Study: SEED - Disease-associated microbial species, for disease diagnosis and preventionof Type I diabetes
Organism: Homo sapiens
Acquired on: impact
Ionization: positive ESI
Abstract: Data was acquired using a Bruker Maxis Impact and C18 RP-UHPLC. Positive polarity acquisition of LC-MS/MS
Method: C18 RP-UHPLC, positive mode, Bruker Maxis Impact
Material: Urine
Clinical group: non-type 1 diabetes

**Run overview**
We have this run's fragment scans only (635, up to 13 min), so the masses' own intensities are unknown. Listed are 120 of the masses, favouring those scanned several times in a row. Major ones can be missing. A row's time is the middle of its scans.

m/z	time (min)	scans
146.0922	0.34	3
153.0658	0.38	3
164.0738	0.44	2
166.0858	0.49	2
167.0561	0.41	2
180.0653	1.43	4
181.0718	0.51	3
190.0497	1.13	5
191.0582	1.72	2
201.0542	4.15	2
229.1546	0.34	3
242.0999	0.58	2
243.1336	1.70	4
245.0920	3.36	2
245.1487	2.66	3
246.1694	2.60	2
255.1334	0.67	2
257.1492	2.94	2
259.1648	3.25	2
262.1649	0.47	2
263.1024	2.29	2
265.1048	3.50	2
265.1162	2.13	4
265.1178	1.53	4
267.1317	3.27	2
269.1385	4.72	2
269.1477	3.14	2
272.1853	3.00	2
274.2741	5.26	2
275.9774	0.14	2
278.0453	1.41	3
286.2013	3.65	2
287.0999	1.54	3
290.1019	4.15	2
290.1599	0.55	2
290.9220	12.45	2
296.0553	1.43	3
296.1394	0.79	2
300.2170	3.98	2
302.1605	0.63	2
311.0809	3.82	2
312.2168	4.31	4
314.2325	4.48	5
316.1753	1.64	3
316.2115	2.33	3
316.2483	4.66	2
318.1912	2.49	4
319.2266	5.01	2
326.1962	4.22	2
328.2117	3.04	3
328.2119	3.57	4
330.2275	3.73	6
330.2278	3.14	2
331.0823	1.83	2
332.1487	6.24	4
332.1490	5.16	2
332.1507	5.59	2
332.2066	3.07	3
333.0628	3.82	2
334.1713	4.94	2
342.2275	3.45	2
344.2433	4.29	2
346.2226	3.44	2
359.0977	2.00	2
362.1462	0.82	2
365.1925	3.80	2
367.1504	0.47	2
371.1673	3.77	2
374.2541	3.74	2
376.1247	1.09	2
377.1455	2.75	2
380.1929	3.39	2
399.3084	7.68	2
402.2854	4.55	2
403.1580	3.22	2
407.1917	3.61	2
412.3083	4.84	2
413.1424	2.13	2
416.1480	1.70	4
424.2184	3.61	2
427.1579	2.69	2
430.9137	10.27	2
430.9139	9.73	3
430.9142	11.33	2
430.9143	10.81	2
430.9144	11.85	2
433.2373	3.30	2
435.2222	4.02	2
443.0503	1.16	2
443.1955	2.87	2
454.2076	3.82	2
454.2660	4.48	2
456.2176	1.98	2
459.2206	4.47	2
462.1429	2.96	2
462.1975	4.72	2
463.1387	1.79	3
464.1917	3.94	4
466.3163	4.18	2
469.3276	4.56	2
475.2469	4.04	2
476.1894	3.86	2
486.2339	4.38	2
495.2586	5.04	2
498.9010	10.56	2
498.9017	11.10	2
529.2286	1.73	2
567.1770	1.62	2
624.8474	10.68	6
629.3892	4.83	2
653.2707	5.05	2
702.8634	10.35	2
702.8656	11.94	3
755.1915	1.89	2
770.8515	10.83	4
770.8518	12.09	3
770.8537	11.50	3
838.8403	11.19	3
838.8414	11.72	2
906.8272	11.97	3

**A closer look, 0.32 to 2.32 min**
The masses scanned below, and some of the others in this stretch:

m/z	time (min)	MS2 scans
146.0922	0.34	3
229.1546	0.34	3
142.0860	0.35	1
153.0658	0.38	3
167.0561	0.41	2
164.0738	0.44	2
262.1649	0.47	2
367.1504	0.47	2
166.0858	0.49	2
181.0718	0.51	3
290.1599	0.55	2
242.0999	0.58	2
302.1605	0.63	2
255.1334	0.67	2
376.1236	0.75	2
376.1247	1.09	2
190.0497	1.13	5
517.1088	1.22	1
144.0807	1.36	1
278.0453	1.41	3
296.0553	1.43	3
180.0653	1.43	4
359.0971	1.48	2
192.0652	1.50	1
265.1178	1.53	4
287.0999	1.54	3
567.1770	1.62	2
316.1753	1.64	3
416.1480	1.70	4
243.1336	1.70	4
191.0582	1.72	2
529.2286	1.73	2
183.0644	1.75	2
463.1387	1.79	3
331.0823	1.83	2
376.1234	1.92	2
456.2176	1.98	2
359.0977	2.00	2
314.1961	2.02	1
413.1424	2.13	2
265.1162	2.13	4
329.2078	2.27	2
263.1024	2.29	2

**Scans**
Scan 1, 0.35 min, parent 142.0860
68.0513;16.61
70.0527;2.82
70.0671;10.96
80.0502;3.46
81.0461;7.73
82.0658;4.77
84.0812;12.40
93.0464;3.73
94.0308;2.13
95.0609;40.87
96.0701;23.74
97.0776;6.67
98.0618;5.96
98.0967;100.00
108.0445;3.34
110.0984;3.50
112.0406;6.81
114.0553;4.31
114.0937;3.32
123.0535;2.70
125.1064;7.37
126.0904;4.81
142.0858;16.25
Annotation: Ion formula C7H12NO2+; adduct and structure open. Possibly formed in the source. Estimated probability 0.93.
Peaks: 142.0858 = precursor | 114.0553 = C5H8NO2+ | 98.0967 = C6H12N+ | 84.0812 = C5H10N+ | 82.0658 = C5H8N+

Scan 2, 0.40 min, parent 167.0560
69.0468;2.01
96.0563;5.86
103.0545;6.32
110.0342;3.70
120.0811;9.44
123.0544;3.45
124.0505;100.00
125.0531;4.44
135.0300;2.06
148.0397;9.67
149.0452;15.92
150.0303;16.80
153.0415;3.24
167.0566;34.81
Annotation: Ion C6H7N4O2+, likely [M+H]+ of C6H6N4O2; structure open. Estimated probability 0.97.
Chance of each structure for C6H6N4O2 [M+H]+: 7-methylxanthine, Cn1cnc2nc(O)nc(O)c21 12% | Cn1c(O)nc(O)c2ncnc1-2 (in silico) 5% | none of these 83%
Peaks: 167.0566 = precursor | 150.0303 = C6H4N3O2+ | 149.0452 = C6H5N4O+ | 124.0505 = C5H6N3O+ | 96.0563 = C4H6N3+

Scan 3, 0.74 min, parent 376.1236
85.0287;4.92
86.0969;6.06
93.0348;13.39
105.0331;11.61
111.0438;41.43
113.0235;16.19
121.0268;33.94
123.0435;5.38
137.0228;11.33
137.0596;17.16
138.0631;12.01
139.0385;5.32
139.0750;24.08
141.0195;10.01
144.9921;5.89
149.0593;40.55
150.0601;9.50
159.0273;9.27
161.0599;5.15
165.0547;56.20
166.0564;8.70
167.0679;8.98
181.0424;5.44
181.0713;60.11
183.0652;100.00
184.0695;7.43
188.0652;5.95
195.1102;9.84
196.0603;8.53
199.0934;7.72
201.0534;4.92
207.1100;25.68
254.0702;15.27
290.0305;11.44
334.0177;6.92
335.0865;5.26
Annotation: Ion formula C15H22NO10+; adduct and structure open. Estimated probability 0.96. Likely class: Organooxygen compounds. A better scan would help confirm this.
Peaks: 201.0534 = C12H9O3+ | 196.0603 = C9H10NO4+ | 183.0652 = C9H11O4+ | 181.0713 = C6H13O6+ | 165.0547 = C9H9O3+ | 161.0599 = C10H9O2+ | 149.0593 = C9H9O2+ | 139.0750 = C8H11O2+ | 139.0385 = C7H7O3+ | 137.0596 = C8H9O2+ | 137.0228 = C7H5O3+ | 123.0435 = C7H7O2+ | 113.0235 = C5H5O3+ | 111.0438 = C6H7O2+ | 105.0331 = C7H5O+ | 85.0287 = C4H5O2+

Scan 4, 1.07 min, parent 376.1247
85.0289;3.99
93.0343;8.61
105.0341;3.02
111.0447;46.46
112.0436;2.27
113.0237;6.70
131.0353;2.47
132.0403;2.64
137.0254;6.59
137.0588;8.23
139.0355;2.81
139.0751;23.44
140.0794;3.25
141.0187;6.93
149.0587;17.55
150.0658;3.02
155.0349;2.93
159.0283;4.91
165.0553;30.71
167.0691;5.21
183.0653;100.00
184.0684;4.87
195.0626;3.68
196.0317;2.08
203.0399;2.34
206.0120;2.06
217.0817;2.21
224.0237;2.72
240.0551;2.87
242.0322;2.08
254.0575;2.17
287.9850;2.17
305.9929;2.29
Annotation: Ion C15H22NO10+, likely [M+NH4]+ of C15H18O10; structure open. Estimated probability 0.96.
Peaks: 183.0653 = C9H11O4+ | 165.0553 = C9H9O3+ | 159.0283 = C6H7O5+ | 149.0587 = C9H9O2+ | 141.0187 = C6H5O4+ | 139.0751 = C8H11O2+ | 137.0588 = C8H9O2+ | 113.0237 = C5H5O3+ | 111.0447 = C6H7O2+ | 93.0343 = C6H5O+

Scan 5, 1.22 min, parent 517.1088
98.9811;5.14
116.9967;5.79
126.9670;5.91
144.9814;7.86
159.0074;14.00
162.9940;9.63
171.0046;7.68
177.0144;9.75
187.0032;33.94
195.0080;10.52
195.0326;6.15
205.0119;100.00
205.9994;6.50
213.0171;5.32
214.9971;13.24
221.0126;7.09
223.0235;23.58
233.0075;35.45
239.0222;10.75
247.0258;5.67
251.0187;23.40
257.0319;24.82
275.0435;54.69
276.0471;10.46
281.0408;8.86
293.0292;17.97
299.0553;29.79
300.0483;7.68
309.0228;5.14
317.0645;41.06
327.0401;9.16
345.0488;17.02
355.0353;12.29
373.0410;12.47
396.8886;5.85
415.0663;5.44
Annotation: Ranked ion formulas (unconfirmed): C15H27N4O12P2+, score 0.22.

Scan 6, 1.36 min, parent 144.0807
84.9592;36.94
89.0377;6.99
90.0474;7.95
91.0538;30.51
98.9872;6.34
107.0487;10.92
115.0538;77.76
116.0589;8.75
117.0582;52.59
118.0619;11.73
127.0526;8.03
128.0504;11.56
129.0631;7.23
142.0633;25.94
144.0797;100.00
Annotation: Ion formula C10H10N+; adduct and structure open. Estimated probability 1.00. Likely class: Indoles and derivatives.
Peaks: 144.0797 = precursor | 128.0504 = C9H6N+ | 117.0582 = C8H7N+• | 115.0538 = C9H7+ | 91.0538 = C7H7+ | 90.0474 = C7H6+• | 89.0377 = C7H5+

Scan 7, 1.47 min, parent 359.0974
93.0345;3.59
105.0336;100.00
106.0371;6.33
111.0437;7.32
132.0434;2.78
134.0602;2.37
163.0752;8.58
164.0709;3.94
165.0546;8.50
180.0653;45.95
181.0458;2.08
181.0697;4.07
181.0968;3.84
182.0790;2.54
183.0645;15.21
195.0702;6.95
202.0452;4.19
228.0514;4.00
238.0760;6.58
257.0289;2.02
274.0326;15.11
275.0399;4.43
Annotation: Best ion formula, uncertain: C15H19O10+. Estimated probability 0.53.
Peaks: 275.0399 = C10H11O9+ | 274.0326 = C10H10O9+• | 183.0645 = C9H11O4+ | 165.0546 = C9H9O3+ | 163.0752 = C10H11O2+ | 111.0437 = C6H7O2+ | 105.0336 = C7H5O+

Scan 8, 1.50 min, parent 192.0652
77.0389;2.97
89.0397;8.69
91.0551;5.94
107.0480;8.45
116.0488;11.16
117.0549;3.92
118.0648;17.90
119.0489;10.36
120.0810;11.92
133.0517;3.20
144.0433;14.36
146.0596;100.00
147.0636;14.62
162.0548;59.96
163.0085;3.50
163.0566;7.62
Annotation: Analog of 1-oxo-1,2-dihydroisoquinoline-3-carboxylic acid (O=C(O)c1cc2ccccc2c(=O)[nH]1); mass difference +2.0157, +H2. Likely C10H9NO3, observed as [M+H]+. Treat the relationship as a lead only.
Peaks: 162.0548 = C9H8NO2+ | 146.0596 = C9H8NO+ | 120.0810 = C8H10N+ | 119.0489 = C8H7O+ | 118.0648 = C8H8N+ | 116.0488 = C8H6N+ | 91.0551 = C7H7+

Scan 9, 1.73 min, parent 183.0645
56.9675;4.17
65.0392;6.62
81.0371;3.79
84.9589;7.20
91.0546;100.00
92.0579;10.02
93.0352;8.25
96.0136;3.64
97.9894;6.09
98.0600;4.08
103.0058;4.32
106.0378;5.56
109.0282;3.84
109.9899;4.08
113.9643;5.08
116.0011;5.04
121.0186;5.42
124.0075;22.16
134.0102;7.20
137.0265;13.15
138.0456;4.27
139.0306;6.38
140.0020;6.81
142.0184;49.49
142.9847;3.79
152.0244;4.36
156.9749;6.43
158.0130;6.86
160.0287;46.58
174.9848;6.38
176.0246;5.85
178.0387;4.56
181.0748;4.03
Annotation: Low-mass fragments fit 91.0546 C7H7+, 65.0392 C5H5+. Often a marker: 91.0546 (benzyl or tropylium); isomers are possible.

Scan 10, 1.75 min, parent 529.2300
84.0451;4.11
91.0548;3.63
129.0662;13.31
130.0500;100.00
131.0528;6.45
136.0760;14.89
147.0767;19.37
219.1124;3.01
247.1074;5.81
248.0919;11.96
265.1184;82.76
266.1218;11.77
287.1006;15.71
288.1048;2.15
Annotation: Ion formula C26H33N4O8+; adduct and structure open. Estimated probability 1.00. Likely class: Carboxylic acids and derivatives.
Peaks: 287.1006 = C12H17NO7+• | 265.1184 = C13H17N2O4+ | 248.0919 = C13H14NO4+ | 247.1074 = C13H15N2O3+ | 147.0767 = C5H11N2O3+ | 136.0760 = C8H10NO+ | 130.0500 = C5H8NO3+ | 129.0662 = C5H9N2O2+ | 84.0451 = C4H6NO+

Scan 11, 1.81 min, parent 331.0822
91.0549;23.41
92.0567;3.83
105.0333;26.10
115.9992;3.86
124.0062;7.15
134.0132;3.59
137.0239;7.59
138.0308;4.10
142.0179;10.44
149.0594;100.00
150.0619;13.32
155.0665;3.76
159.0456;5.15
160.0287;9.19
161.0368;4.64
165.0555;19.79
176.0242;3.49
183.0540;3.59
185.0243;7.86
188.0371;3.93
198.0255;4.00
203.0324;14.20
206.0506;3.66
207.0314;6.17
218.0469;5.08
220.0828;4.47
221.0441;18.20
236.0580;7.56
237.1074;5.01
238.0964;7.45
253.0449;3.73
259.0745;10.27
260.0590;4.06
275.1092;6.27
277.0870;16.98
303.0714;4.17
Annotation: Low-mass fragments fit 91.0549 C7H7+. Often a marker: 91.0549 (benzyl or tropylium); isomers are possible.

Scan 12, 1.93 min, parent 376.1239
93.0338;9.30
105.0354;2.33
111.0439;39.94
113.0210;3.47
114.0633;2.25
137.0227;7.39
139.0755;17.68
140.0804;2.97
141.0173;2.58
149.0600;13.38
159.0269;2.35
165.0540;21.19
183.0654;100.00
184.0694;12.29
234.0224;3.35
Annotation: Ion C15H22NO10+, likely [M+NH4]+ of C15H18O10; structure open. Estimated probability 0.98.
Peaks: 183.0654 = C9H11O4+ | 165.0540 = C9H9O3+ | 149.0600 = C9H9O2+ | 139.0755 = C8H11O2+ | 137.0227 = C7H5O3+ | 111.0439 = C6H7O2+ | 93.0338 = C6H5O+

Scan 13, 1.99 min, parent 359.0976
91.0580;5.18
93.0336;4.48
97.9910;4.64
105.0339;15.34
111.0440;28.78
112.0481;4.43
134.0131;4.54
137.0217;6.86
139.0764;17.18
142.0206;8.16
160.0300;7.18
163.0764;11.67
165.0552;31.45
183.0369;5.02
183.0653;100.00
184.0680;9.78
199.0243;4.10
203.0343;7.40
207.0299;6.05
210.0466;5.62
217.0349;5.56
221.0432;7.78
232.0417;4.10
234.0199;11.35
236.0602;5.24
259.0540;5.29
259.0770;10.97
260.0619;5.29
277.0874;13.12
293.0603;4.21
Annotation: Appears at about the same time as scan 12, and together they fit one molecule, C15H18O10, as [M+NH4]+ there and [M+H]+ here. The ion is then C15H19O10+.
Peaks: 221.0432 = C11H9O5+ | 217.0349 = C8H9O7+ | 207.0299 = C10H7O5+ | 199.0243 = C8H7O6+ | 183.0653 = C9H11O4+ | 165.0552 = C9H9O3+ | 111.0440 = C6H7O2+ | 105.0339 = C7H5O+ | 93.0336 = C6H5O+

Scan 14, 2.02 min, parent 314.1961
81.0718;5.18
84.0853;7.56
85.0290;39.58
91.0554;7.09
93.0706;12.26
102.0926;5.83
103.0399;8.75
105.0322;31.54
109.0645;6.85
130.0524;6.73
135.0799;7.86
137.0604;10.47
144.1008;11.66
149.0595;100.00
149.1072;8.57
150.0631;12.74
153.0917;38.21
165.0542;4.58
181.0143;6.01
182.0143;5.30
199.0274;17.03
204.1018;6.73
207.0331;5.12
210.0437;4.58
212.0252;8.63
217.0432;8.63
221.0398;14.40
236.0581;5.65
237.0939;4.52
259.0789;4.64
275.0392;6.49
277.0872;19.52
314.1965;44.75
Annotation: Best ion formula, uncertain: C16H28NO5+. Estimated probability 0.73.
Peaks: 314.1965 = precursor | 165.0542 = C9H9O3+ | 153.0917 = C9H13O2+ | 149.0595 = C9H9O2+ | 137.0604 = C8H9O2+ | 135.0799 = C9H11O+ | 109.0645 = C7H9O+ | 103.0399 = C4H7O3+ | 93.0706 = C7H9+ | 85.0290 = C4H5O2+

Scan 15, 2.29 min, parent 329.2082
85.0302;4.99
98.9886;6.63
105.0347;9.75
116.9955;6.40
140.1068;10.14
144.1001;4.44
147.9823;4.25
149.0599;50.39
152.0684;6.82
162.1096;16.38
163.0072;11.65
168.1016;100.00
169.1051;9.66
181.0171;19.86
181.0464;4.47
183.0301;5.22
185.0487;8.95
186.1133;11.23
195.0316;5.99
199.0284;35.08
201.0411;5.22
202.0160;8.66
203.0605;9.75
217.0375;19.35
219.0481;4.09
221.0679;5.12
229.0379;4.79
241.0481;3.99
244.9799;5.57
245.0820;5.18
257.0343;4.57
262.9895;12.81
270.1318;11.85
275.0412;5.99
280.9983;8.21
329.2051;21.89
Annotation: Ion C16H29N2O5+, likely [M+H]+ of C16H28N2O5; structure open. Estimated probability 0.77.
Chance of each structure for C16H28N2O5 [M+H]+: C[N+](C)(C)CC(CC(=O)[O-])OC(=O)CCC(=O)N1CCCCC1 (in silico) 17% | none of these 83%
Peaks: 329.2051 = precursor | 270.1318 = C13H20NO5+ | 186.1133 = C9H16NO3+ | 168.1016 = C9H14NO2+ | 149.0599 = C9H9O2+ | 140.1068 = C8H14NO+

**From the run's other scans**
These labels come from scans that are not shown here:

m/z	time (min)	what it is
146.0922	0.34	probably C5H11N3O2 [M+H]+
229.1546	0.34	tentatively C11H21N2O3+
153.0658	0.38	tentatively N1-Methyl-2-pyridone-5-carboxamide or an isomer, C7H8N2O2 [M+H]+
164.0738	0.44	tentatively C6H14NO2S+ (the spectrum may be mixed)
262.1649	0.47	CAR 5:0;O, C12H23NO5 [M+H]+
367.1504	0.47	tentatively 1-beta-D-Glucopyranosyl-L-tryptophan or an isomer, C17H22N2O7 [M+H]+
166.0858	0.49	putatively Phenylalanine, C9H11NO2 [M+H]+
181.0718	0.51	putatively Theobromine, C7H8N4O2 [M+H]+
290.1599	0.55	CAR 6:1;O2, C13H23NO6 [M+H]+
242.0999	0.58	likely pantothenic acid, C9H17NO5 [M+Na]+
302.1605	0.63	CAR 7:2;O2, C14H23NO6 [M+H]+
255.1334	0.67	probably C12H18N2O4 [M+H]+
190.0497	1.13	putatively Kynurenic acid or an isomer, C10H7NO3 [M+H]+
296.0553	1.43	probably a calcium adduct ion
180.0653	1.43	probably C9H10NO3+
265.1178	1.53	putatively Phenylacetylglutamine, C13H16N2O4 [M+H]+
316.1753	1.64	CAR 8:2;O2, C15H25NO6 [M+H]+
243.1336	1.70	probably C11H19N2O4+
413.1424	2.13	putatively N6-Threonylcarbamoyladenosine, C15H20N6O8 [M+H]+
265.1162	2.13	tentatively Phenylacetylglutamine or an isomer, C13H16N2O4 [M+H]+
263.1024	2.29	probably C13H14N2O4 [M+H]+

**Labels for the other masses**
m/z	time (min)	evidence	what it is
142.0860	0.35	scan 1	probably C7H12NO2+
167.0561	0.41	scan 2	probably C6H6N4O2 [M+H]+
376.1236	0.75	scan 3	probably C15H22NO10+
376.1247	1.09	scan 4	probably C15H18O10 [M+NH4]+
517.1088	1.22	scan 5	unknown
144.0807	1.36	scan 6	C10H10N+
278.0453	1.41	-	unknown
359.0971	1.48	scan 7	tentatively C15H19O10+
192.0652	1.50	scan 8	probably C10H9NO3 [M+H]+
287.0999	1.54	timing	probably [M+Na]+ of the molecule that gives 265.1178 (putatively Phenylacetylglutamine)
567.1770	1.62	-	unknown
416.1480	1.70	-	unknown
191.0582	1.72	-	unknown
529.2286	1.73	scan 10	C26H33N4O8+
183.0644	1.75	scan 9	unknown
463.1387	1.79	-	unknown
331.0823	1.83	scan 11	unknown
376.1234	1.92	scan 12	probably C15H18O10 [M+NH4]+
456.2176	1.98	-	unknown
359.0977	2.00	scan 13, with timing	probably [M+H]+ of the molecule that gives 376.1234 (C15H18O10)
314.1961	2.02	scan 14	tentatively C16H28NO5+
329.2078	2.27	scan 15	probably C16H28N2O5 [M+H]+

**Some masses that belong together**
- At 1.53 min, 2 masses probably come from one molecule, putatively Phenylacetylglutamine (C13H16N2O4): 265.1178 [M+H]+ and 287.0999 [M+Na]+.
- At 1.92 min, 2 masses probably come from one molecule, C15H18O10: 376.1234 [M+NH4]+ and 359.0977 [M+H]+.